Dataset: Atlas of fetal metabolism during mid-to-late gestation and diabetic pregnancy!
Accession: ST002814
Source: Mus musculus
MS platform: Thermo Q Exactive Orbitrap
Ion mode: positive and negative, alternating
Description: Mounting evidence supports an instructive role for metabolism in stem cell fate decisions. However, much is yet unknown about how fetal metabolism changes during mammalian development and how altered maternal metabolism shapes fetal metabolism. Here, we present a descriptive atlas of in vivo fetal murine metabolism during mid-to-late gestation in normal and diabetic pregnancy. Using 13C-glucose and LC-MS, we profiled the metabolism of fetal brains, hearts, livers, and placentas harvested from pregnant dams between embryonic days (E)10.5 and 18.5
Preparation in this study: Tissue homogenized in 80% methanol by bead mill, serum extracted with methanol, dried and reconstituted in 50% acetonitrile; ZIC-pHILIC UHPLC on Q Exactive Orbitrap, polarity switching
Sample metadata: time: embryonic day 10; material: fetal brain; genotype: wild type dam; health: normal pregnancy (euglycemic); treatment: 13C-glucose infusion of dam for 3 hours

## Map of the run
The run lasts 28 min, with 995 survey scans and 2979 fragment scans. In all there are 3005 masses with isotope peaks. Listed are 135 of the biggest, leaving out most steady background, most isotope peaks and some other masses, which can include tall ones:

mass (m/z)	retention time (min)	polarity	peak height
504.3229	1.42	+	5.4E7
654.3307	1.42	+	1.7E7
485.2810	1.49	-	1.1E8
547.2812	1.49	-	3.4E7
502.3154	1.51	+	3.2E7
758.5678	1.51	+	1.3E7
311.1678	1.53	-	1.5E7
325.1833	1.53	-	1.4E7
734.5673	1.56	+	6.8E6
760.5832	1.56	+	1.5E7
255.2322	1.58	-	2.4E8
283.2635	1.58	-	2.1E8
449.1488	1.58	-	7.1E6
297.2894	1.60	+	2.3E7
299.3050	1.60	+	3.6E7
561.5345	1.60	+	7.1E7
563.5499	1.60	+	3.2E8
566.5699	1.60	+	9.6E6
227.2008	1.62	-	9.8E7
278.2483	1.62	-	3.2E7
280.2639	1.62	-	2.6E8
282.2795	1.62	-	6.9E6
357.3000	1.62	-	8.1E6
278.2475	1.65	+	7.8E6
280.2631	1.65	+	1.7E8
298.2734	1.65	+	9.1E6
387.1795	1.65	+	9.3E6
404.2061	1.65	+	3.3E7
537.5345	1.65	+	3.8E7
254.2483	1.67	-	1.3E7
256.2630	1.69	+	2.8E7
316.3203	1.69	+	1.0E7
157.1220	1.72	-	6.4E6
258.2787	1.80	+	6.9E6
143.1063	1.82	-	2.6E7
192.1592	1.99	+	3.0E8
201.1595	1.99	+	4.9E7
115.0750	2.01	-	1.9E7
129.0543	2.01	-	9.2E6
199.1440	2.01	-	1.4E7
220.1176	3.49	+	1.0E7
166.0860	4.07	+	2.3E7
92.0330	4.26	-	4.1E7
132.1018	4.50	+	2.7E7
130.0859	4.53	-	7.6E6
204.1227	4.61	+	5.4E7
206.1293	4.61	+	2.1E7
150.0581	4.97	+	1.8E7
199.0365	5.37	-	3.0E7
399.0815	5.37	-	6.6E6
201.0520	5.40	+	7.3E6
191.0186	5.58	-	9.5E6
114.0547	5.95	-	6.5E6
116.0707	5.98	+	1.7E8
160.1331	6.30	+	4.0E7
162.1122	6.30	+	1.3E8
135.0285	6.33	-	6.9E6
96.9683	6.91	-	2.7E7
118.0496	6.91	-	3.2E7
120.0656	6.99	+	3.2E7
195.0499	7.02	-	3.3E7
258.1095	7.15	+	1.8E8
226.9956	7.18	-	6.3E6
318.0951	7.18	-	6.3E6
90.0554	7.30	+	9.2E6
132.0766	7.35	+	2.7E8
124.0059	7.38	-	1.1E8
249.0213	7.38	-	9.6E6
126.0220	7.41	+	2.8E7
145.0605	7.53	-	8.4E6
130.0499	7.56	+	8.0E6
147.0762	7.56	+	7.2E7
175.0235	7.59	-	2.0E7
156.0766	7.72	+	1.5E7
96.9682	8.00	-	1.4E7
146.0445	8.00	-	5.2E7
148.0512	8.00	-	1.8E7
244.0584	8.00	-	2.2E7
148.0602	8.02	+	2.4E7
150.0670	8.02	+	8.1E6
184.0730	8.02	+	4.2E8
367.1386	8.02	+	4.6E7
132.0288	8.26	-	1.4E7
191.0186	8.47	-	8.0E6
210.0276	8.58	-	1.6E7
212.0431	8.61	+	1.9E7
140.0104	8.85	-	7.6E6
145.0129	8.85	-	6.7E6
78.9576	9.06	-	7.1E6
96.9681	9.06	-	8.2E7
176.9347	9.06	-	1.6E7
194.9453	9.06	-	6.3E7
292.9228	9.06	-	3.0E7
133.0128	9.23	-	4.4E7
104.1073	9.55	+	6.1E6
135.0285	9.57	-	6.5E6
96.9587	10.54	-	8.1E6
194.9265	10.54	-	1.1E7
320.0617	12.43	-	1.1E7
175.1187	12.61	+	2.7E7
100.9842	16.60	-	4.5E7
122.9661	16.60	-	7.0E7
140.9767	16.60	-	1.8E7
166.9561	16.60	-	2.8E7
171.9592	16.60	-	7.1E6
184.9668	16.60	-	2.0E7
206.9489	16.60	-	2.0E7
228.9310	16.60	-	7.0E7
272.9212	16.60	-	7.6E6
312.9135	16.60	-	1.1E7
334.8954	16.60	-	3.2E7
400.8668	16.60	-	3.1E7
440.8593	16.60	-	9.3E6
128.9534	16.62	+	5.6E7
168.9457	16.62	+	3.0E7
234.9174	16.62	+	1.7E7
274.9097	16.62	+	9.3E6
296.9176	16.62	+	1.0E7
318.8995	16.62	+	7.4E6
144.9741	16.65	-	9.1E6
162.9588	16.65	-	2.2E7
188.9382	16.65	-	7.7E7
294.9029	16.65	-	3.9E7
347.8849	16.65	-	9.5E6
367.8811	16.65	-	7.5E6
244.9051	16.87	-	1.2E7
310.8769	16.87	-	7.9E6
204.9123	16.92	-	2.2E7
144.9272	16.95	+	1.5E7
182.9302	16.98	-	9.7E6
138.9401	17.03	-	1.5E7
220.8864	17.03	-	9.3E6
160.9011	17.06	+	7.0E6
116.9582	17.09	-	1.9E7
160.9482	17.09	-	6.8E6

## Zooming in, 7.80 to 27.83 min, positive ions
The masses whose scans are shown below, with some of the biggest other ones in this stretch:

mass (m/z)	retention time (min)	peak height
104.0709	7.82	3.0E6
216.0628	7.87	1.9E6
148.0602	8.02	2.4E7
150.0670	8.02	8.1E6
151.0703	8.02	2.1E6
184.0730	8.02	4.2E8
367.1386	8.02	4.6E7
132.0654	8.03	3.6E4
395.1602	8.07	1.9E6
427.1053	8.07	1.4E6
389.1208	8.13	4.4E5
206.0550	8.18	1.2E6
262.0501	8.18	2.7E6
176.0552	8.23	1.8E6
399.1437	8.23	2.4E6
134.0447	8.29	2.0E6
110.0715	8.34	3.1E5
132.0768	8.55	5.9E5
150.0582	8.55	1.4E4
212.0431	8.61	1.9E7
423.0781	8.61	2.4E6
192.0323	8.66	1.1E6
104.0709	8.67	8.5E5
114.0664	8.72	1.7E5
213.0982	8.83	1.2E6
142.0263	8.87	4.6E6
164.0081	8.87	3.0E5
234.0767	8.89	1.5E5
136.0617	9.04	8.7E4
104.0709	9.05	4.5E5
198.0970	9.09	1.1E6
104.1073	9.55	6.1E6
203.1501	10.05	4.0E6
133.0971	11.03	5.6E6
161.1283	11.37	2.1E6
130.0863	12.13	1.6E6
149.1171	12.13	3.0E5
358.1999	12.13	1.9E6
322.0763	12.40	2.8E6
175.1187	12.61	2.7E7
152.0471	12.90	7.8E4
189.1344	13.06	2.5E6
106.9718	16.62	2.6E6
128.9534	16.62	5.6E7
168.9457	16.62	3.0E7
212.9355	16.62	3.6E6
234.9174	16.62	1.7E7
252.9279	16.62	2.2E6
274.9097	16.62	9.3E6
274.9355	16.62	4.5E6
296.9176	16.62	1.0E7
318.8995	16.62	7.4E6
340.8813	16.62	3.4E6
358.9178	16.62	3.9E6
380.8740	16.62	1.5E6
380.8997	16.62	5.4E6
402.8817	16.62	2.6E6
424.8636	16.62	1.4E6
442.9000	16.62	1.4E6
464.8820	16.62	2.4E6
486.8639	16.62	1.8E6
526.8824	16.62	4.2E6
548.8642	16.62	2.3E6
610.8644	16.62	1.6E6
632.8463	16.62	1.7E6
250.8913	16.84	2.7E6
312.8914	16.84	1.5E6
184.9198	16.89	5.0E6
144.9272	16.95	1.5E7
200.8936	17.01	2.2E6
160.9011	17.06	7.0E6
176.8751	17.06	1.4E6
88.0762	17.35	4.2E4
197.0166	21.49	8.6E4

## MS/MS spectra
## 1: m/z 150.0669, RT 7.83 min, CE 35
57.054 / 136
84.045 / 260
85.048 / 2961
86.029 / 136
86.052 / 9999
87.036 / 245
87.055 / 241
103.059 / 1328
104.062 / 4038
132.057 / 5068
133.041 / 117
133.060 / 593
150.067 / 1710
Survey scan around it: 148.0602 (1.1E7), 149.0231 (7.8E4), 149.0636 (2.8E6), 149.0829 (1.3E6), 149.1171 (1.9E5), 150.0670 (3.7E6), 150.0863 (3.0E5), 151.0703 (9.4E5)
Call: Composition C5H10NO4+; not identified further. The selected precursor is its M+2 isotope peak.

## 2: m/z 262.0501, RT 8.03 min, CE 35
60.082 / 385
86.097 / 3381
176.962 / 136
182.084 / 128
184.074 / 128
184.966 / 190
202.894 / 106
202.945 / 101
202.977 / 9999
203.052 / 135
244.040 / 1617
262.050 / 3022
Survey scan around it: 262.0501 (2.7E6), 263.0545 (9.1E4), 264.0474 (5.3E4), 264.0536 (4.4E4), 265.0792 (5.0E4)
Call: Precursor loses H2O to 244.040, C3H9N to 202.977. Tentative formulas, best first: C6H17NO6PS+ 0.41; C11H13NNaO3S+ 0.09. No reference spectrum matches.

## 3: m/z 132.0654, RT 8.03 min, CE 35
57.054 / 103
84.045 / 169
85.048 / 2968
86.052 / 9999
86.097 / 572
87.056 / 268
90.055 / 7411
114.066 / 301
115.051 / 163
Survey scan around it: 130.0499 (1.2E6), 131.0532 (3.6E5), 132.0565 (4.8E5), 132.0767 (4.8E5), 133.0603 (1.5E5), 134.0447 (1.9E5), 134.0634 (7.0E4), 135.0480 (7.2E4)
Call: Likely formula C5H9NO3 ([M+H]+, ion C5H10NO3+). The spectrum may be mixed.

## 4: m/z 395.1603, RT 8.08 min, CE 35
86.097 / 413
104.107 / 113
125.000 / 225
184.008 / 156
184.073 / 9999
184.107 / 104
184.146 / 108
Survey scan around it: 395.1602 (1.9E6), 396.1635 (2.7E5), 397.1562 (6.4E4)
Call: Tentative formulas, best first: C14H29N4O5P2+ 0.28. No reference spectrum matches.

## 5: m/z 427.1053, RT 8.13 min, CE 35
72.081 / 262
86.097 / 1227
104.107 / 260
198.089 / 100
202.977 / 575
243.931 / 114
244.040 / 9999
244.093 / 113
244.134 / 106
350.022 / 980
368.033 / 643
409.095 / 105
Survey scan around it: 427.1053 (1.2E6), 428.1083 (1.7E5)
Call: Fragments with one fitting formula: 86.097 C5H12N+. Tentative formulas, best first: C20H19N4O5S+ 0.09. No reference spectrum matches.

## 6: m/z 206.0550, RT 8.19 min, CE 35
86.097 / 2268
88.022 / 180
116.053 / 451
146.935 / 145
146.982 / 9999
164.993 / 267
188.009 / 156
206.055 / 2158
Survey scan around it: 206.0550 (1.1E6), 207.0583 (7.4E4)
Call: Likely Phosphocholine, C[N+](C)(C)CCOP(=O)([O-])O (C5H14NO4P, [M+Na]+).
Assigned peaks: m/z 206.055 C5H14NNaO4P+ (precursor); m/z 146.982 C2H5NaO4P+ (loss of C3H9N); m/z 86.097 C5H12N+ (loss of H2NaO4P)
Structure candidates for C5H14NO4P [M+Na]+, most likely first: 0.89 Phosphocholine, C[N+](C)(C)CCOP(=O)([O-])O; 0.11 none of these

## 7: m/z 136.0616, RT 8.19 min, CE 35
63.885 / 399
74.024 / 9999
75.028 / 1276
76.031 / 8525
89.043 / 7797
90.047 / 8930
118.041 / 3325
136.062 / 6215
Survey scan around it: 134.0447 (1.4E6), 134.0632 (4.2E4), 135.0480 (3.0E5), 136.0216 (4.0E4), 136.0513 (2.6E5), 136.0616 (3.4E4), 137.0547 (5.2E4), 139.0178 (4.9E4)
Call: Best ion formula, uncertain: C5H6N5+. Some main peaks are unassigned, so the spectrum may be mixed. The spectrum may be mixed.

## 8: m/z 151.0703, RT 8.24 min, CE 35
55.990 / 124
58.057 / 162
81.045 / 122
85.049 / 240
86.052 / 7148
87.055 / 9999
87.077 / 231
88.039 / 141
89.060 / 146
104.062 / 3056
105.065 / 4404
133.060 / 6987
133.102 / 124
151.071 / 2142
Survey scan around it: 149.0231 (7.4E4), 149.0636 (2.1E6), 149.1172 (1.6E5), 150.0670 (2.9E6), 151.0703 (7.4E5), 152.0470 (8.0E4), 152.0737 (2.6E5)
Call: Precursor loses H2O to 133.060, CH2O2 to 105.065, CH2O2 + H2O to 87.055. Fragments with one fitting formula: 105.065 C3H9N2O2+, 87.055 C3H7N2O+. No formula scored well. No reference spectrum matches.

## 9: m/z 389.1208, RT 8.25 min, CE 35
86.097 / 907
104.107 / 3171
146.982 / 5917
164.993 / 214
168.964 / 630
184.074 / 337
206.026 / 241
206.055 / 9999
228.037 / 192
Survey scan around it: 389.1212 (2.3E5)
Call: Elutes with scan 6, and the two masses fit one molecule, C5H14NO4P, as [M+Na]+ there and [2M+Na]+ here. Likely Phosphocholine, C[N+](C)(C)CCOP(=O)([O-])O (C5H14NO4P, [2M+Na]+). Class: Organic phosphoric acids and derivatives. Another ion of the same compound would help confirm this.
Assigned peaks: m/z 206.055 C5H14NNaO4P+ (loss of C5H14NO4P); m/z 104.107 C5H14NO+ choline; m/z 86.097 C5H12N+

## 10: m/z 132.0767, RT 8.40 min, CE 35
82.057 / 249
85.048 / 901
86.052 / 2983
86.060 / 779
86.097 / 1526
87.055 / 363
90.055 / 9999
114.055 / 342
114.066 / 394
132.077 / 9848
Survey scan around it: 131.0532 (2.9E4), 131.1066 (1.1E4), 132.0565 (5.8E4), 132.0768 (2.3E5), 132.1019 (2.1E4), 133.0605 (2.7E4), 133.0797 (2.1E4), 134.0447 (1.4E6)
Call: [M+H]+ of C4H9N3O2; best candidate, uncertain: Creatine, CN(CC(=O)O)C(=N)N. Class: Carboxylic acids and derivatives.
Assigned peaks: m/z 132.077 C4H10N3O2+ (precursor); m/z 90.055 C3H8NO2+ (loss of CH2N2)
Structure candidates for C4H9N3O2 [M+H]+, most likely first: 0.66 Creatine, CN(CC(=O)O)C(=N)N; 0.34 none of these

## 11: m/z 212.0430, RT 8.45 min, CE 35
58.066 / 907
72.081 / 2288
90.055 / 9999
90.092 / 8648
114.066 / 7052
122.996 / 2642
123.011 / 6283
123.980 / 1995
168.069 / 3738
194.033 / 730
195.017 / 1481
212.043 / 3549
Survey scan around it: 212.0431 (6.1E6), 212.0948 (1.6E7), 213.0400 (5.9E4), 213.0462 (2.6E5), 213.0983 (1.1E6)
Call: Likely Phosphocreatine, CN(CC(=O)O)C(=N)NP(=O)(O)O (C4H10N3O5P, [M+H]+). The spectrum may be mixed.
Assigned peaks: m/z 212.043 C4H11N3O5P+ (precursor); m/z 195.017 C4H8N2O5P+ (loss of NH3); m/z 194.033 C4H9N3O4P+ (loss of H2O); m/z 123.980 CH3NO4P+ (loss of C3H8N2O); m/z 114.066 C4H8N3O+ (loss of H3PO4); m/z 90.055 C3H8NO2+ (loss of CH3N2O3P); m/z 72.081 C4H10N+ (loss of HN2O5P); m/z 58.066 C3H8N+ (loss of CH3N2O5P)
Structure candidates for C4H10N3O5P [M+H]+, most likely first: 0.82 Phosphocreatine, CN(CC(=O)O)C(=N)NP(=O)(O)O; 0.18 none of these

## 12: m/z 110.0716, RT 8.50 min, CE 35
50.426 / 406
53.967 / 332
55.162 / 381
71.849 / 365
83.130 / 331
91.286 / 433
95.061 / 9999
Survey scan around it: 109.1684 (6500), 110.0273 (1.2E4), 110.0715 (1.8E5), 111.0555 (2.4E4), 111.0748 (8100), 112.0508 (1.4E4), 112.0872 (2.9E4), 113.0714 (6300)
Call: Best ion formula, uncertain: C5H8N3+. A better scan would help confirm this.

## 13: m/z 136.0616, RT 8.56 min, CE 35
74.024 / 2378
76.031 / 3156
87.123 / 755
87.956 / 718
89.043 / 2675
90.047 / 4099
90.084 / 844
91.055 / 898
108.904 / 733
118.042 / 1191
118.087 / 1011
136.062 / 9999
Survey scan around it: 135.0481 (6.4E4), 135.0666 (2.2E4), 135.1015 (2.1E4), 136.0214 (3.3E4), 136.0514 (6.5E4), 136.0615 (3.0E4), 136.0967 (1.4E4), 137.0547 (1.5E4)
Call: Fragments with one fitting formula: 74.024 C2H4NO2+. No formula scored well. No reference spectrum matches. The spectrum may be mixed.

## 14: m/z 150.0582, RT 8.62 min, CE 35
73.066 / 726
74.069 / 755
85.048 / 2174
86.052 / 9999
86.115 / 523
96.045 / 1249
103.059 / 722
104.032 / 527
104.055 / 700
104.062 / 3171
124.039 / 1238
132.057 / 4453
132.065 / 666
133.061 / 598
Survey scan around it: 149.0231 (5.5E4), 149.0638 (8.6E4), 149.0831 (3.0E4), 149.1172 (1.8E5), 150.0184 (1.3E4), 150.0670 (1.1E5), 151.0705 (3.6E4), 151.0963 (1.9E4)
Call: Best ion formula, uncertain: C5H12NO2S+. Some main peaks are unassigned, so the spectrum may be mixed. The spectrum may be mixed.

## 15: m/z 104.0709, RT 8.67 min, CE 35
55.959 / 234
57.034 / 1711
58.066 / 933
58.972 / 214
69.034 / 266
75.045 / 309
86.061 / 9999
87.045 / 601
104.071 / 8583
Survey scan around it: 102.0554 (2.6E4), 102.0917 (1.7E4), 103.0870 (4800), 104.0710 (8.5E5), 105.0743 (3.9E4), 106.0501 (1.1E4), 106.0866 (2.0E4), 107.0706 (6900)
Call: [M+H]+ of C4H9NO2; best candidate, uncertain: 3-aminoisobutanoic acid, CC(CN)C(=O)O.
Assigned peaks: m/z 104.071 C4H10NO2+ (precursor); m/z 87.045 C4H7O2+ (loss of NH3); m/z 86.061 C4H8NO+ (loss of H2O); m/z 58.066 C3H8N+ (loss of CH2O2); m/z 57.034 C3H5O+ (loss of CH5NO)
Structure candidates for C4H9NO2 [M+H]+, most likely first: 0.62 3-aminoisobutanoic acid, CC(CN)C(=O)O; 0.38 none of these

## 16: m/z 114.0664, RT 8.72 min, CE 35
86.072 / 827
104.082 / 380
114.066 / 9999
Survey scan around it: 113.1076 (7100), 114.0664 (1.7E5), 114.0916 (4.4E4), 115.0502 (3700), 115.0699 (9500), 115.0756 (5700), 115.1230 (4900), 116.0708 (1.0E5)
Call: [M+H]+ of C4H7N3O; best candidate, uncertain: Creatinine, CN1CC(=O)NC1=N.
Assigned peaks: m/z 114.066 C4H8N3O+ (precursor); m/z 86.072 C3H8N3+ (loss of CO)
Structure candidates, most likely first: 0.53 Creatinine, CN1CC(=O)NC1=N as [M+H]+; 0.12 Creatine, CN(CC(=O)O)C(=N)N as [M+H-H2O]+; 0.35 none of these

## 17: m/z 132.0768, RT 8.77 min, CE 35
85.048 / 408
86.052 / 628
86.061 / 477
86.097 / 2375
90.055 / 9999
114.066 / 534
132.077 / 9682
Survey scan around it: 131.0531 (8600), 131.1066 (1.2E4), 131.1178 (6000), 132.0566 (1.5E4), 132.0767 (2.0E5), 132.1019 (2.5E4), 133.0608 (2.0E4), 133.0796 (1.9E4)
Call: [M+H]+ of C4H9N3O2; best candidate, uncertain: Creatine, CN(CC(=O)O)C(=N)N. Class: Carboxylic acids and derivatives.
Assigned peaks: m/z 132.077 C4H10N3O2+ (precursor); m/z 114.066 C4H8N3O+ (loss of H2O); m/z 90.055 C3H8NO2+ (loss of CH2N2)
Structure candidates for C4H9N3O2 [M+H]+, most likely first: 0.68 Creatine, CN(CC(=O)O)C(=N)N; 0.32 none of these

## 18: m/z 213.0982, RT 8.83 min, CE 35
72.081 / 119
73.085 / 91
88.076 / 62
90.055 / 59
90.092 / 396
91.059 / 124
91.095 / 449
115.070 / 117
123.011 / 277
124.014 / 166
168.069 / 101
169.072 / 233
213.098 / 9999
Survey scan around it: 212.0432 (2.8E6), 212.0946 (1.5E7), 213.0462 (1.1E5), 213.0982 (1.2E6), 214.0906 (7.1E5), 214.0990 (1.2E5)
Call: Composition C7H18NO4S+; not identified further. The selected precursor is its M+1 isotope peak.

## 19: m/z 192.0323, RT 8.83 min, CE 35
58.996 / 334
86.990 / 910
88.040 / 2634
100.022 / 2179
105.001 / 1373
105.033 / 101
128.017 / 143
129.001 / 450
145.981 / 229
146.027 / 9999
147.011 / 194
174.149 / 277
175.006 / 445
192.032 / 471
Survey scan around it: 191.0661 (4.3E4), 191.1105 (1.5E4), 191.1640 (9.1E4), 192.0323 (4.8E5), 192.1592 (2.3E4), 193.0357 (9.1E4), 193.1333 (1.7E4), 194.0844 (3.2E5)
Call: [M+H]+ of C6H9NO4S; best candidate, uncertain: 2-methyl-1,3-thiazolidine-2,4-dicarboxylic acid, CC1(C(=O)O)NC(C(=O)O)CS1. Class: Carboxylic acids and derivatives.
Assigned peaks: m/z 192.032 C6H10NO4S+ (precursor); m/z 175.006 C6H7O4S+ (loss of NH3); m/z 146.027 C5H8NO2S+ (loss of CH2O2); m/z 129.001 C5H5O2S+ (loss of CH5NO2); m/z 105.001 C3H5O2S+ (loss of C3H5NO2); m/z 100.022 C4H6NS+ (loss of C2H4O4); m/z 88.040 C3H6NO2+ (loss of C3H4O2S); m/z 86.990 C3H3OS+ (loss of C3H7NO3)
Structure candidates for C6H9NO4S [M+H]+, most likely first: 0.50 2-methyl-1,3-thiazolidine-2,4-dicarboxylic acid, CC1(C(=O)O)NC(C(=O)O)CS1; 0.08 2-(carboxymethyl)-1,3-thiazolidine-4-carboxylic acid, O=C(O)CC1NC(C(=O)O)CS1; 0.05 2-methyl-1,3-thiazolidine-2,5-dicarboxylic acid, CC1(C(=O)O)NCC(C(=O)O)S1; 0.04 thiomorpholine-3,5-dicarboxylic acid, O=C(O)C1CSCC(C(=O)O)N1; 0.33 none of these

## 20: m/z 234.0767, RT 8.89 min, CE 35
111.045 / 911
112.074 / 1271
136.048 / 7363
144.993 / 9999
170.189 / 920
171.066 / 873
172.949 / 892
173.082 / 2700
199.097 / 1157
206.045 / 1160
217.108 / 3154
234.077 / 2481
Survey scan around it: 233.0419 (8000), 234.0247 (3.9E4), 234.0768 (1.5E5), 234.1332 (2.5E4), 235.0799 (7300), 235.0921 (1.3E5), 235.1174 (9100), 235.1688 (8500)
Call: [M+Na]+ of C7H17NO4S; best candidate, uncertain: C[N+](C)(CCO)CCCS(=O)(=O)[O-].

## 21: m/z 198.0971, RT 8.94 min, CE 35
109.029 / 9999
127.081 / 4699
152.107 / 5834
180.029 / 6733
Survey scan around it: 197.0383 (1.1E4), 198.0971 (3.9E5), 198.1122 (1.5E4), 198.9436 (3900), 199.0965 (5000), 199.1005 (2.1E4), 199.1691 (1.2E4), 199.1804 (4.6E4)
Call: Composition C6H16NO6+; not identified further. A better scan would help confirm this.

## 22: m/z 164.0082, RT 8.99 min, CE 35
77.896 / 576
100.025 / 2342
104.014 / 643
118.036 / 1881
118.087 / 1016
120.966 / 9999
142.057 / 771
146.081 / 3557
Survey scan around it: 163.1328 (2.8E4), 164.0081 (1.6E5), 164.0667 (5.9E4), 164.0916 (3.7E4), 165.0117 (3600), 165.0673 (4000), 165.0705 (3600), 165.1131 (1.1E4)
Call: [M+Na]+ of C2H8NO4P; best candidate, uncertain: Ethanolamine phosphate, NCCOP(=O)(O)O.
Assigned peaks: m/z 120.966 H3NaO4P+ (loss of C2H5N)
Structure candidates for C2H8NO4P [M+Na]+, most likely first: 0.62 Ethanolamine phosphate, NCCOP(=O)(O)O; 0.38 none of these

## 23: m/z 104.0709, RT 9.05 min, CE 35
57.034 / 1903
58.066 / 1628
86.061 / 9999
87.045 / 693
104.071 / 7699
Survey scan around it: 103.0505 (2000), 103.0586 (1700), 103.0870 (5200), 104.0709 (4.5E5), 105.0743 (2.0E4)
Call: [M+H]+ of C4H9NO2; best candidate, uncertain: 3-aminoisobutanoic acid, CC(CN)C(=O)O.
Assigned peaks: m/z 104.071 C4H10NO2+ (precursor); m/z 87.045 C4H7O2+ (loss of NH3); m/z 86.061 C4H8NO+ (loss of H2O); m/z 58.066 C3H8N+ (loss of CH2O2); m/z 57.034 C3H5O+ (loss of CH5NO)
Structure candidates for C4H9NO2 [M+H]+, most likely first: 0.62 3-aminoisobutanoic acid, CC(CN)C(=O)O; 0.38 none of these

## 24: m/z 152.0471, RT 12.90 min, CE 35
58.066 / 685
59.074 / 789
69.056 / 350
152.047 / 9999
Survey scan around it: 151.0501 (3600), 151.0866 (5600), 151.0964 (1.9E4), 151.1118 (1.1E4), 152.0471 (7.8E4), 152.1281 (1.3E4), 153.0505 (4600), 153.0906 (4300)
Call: Best ion formula, uncertain: C6H11KNO+. Another ion of the same compound would help confirm this.
Assigned peaks: m/z 152.047 C6H11KNO+ (precursor); m/z 58.066 C3H8N+ (loss of C3H3KO)

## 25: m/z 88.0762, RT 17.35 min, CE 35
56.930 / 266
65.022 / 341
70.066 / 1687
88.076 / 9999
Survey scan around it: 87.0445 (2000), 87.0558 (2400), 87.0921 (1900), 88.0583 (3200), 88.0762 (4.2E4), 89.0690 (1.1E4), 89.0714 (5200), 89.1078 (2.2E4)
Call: Likely formula C4H9NO ([M+H]+, ion C4H10NO+).
Assigned peaks: m/z 88.076 C4H10NO+ (precursor); m/z 70.066 C4H8N+ (loss of H2O)
Structure candidates for C4H9NO [M+H]+, most likely first: 0.21 Morpholine, C1COCCN1; 0.18 2-(1-Aziridinyl)ethanol, OCCN1CC1; 0.61 none of these

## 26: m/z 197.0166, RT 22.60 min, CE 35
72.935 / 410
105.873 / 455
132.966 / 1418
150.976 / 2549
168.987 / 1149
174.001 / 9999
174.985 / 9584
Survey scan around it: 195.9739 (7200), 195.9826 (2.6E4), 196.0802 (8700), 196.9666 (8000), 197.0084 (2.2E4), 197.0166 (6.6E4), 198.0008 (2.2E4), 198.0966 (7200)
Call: Precursor loses C2H4 to 168.987, C2H6O to 150.976. No formula scored well. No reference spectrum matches.

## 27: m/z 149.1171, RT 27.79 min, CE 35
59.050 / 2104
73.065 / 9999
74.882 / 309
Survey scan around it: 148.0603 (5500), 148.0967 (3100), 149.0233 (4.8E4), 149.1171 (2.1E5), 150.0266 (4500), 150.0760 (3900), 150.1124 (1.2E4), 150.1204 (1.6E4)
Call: Composition C7H17O3+; not identified further. Class: Organooxygen compounds.
Assigned peaks: m/z 73.065 C4H9O+ (loss of C3H8O2); m/z 59.050 C3H7O+ (loss of C4H10O2)

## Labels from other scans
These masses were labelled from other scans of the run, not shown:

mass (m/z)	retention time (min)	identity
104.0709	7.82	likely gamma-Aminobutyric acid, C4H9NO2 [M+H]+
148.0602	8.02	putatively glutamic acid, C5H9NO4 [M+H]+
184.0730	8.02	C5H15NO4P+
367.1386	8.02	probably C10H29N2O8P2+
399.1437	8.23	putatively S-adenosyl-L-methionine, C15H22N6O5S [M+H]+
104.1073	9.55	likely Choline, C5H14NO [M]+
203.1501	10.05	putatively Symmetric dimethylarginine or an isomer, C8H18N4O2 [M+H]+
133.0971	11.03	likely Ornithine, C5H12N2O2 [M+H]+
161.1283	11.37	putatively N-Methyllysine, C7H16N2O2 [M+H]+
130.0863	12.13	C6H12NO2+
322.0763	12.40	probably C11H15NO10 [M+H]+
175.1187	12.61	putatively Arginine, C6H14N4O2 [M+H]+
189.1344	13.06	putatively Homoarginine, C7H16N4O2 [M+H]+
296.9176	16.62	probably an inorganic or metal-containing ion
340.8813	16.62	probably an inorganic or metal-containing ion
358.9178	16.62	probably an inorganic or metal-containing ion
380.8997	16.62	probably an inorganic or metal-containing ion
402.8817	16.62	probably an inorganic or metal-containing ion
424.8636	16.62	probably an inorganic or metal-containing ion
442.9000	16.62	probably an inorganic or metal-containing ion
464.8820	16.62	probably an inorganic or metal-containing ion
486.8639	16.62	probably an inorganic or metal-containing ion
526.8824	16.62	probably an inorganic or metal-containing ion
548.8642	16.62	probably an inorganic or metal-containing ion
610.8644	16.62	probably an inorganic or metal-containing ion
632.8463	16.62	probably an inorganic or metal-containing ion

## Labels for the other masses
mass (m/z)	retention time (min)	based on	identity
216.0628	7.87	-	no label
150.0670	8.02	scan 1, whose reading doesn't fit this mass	no label
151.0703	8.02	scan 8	no label
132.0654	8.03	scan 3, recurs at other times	probably C5H9NO3 [M+H]+ (the spectrum may be mixed) (perhaps background, or a peak's tail)
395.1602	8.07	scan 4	no label
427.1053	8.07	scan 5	no label
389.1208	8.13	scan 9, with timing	probably [2M+Na]+ of the molecule that gives 206.0550 (likely Phosphocholine)
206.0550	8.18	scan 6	likely Phosphocholine, C5H14NO4P [M+Na]+
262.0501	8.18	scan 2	no label
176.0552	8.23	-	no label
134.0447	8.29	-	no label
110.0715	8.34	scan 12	tentatively C5H8N3+
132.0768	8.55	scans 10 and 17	tentatively Creatine, C4H9N3O2 [M+H]+
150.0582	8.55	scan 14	tentatively C5H12NO2S+ (the spectrum may be mixed)
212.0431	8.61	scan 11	likely Phosphocreatine, C4H10N3O5P [M+H]+ (the spectrum may be mixed)
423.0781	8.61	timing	probably [2M+H]+ of the molecule that gives 212.0431 (likely Phosphocreatine)
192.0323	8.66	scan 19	tentatively 2-methyl-1,3-thiazolidine-2,4-dicarboxylic acid, C6H9NO4S [M+H]+
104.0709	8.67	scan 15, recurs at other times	tentatively 3-aminoisobutanoic acid, C4H9NO2 [M+H]+ (perhaps background, or a peak's tail)
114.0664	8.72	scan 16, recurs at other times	tentatively Creatinine, C4H7N3O [M+H]+ (perhaps background, or a peak's tail)
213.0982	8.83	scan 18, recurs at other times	perhaps an isotope peak of C7H18NO4S+ (perhaps background, or a peak's tail)
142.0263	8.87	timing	probably [M+H]+ of the molecule that gives 164.0081 (tentatively Ethanolamine phosphate)
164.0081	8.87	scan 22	tentatively Ethanolamine phosphate, C2H8NO4P [M+Na]+
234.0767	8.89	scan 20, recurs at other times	tentatively C[N+](C)(CCO)CCCS(=O)(=O)[O-], C7H17NO4S [M+Na]+, usually a lab contaminant (perhaps background, or a peak's tail)
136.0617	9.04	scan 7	tentatively C5H6N5+ (the spectrum may be mixed)
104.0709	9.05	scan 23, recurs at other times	tentatively 3-aminoisobutanoic acid, C4H9NO2 [M+H]+ (perhaps background, or a peak's tail)
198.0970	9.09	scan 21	probably C6H16NO6+
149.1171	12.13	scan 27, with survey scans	probably an isotope peak of 147.1126, and not the ion that its scan alone suggests
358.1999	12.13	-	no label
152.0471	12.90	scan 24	tentatively C6H11KNO+
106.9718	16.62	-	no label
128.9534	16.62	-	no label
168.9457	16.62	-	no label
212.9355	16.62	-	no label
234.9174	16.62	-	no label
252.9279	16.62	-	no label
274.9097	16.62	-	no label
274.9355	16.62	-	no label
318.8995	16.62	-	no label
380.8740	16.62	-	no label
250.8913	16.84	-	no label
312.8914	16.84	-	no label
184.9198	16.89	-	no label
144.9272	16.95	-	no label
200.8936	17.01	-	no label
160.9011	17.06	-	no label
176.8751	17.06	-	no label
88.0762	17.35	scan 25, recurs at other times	probably C4H9NO [M+H]+ (perhaps background, or a peak's tail)
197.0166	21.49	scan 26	no label

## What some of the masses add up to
- At 8.18 min, 2 masses probably come from one molecule, likely Phosphocholine (C5H14NO4P): 206.0550 [M+Na]+ and 389.1208 [2M+Na]+.
- At 8.61 min, 2 masses probably come from one molecule, likely Phosphocreatine (C4H10N3O5P): 212.0431 [M+H]+ and 423.0781 [2M+H]+.
- At 8.87 min, 2 masses probably come from one molecule, tentatively Ethanolamine phosphate (C2H8NO4P): 164.0081 [M+Na]+ and 142.0263 [M+H]+.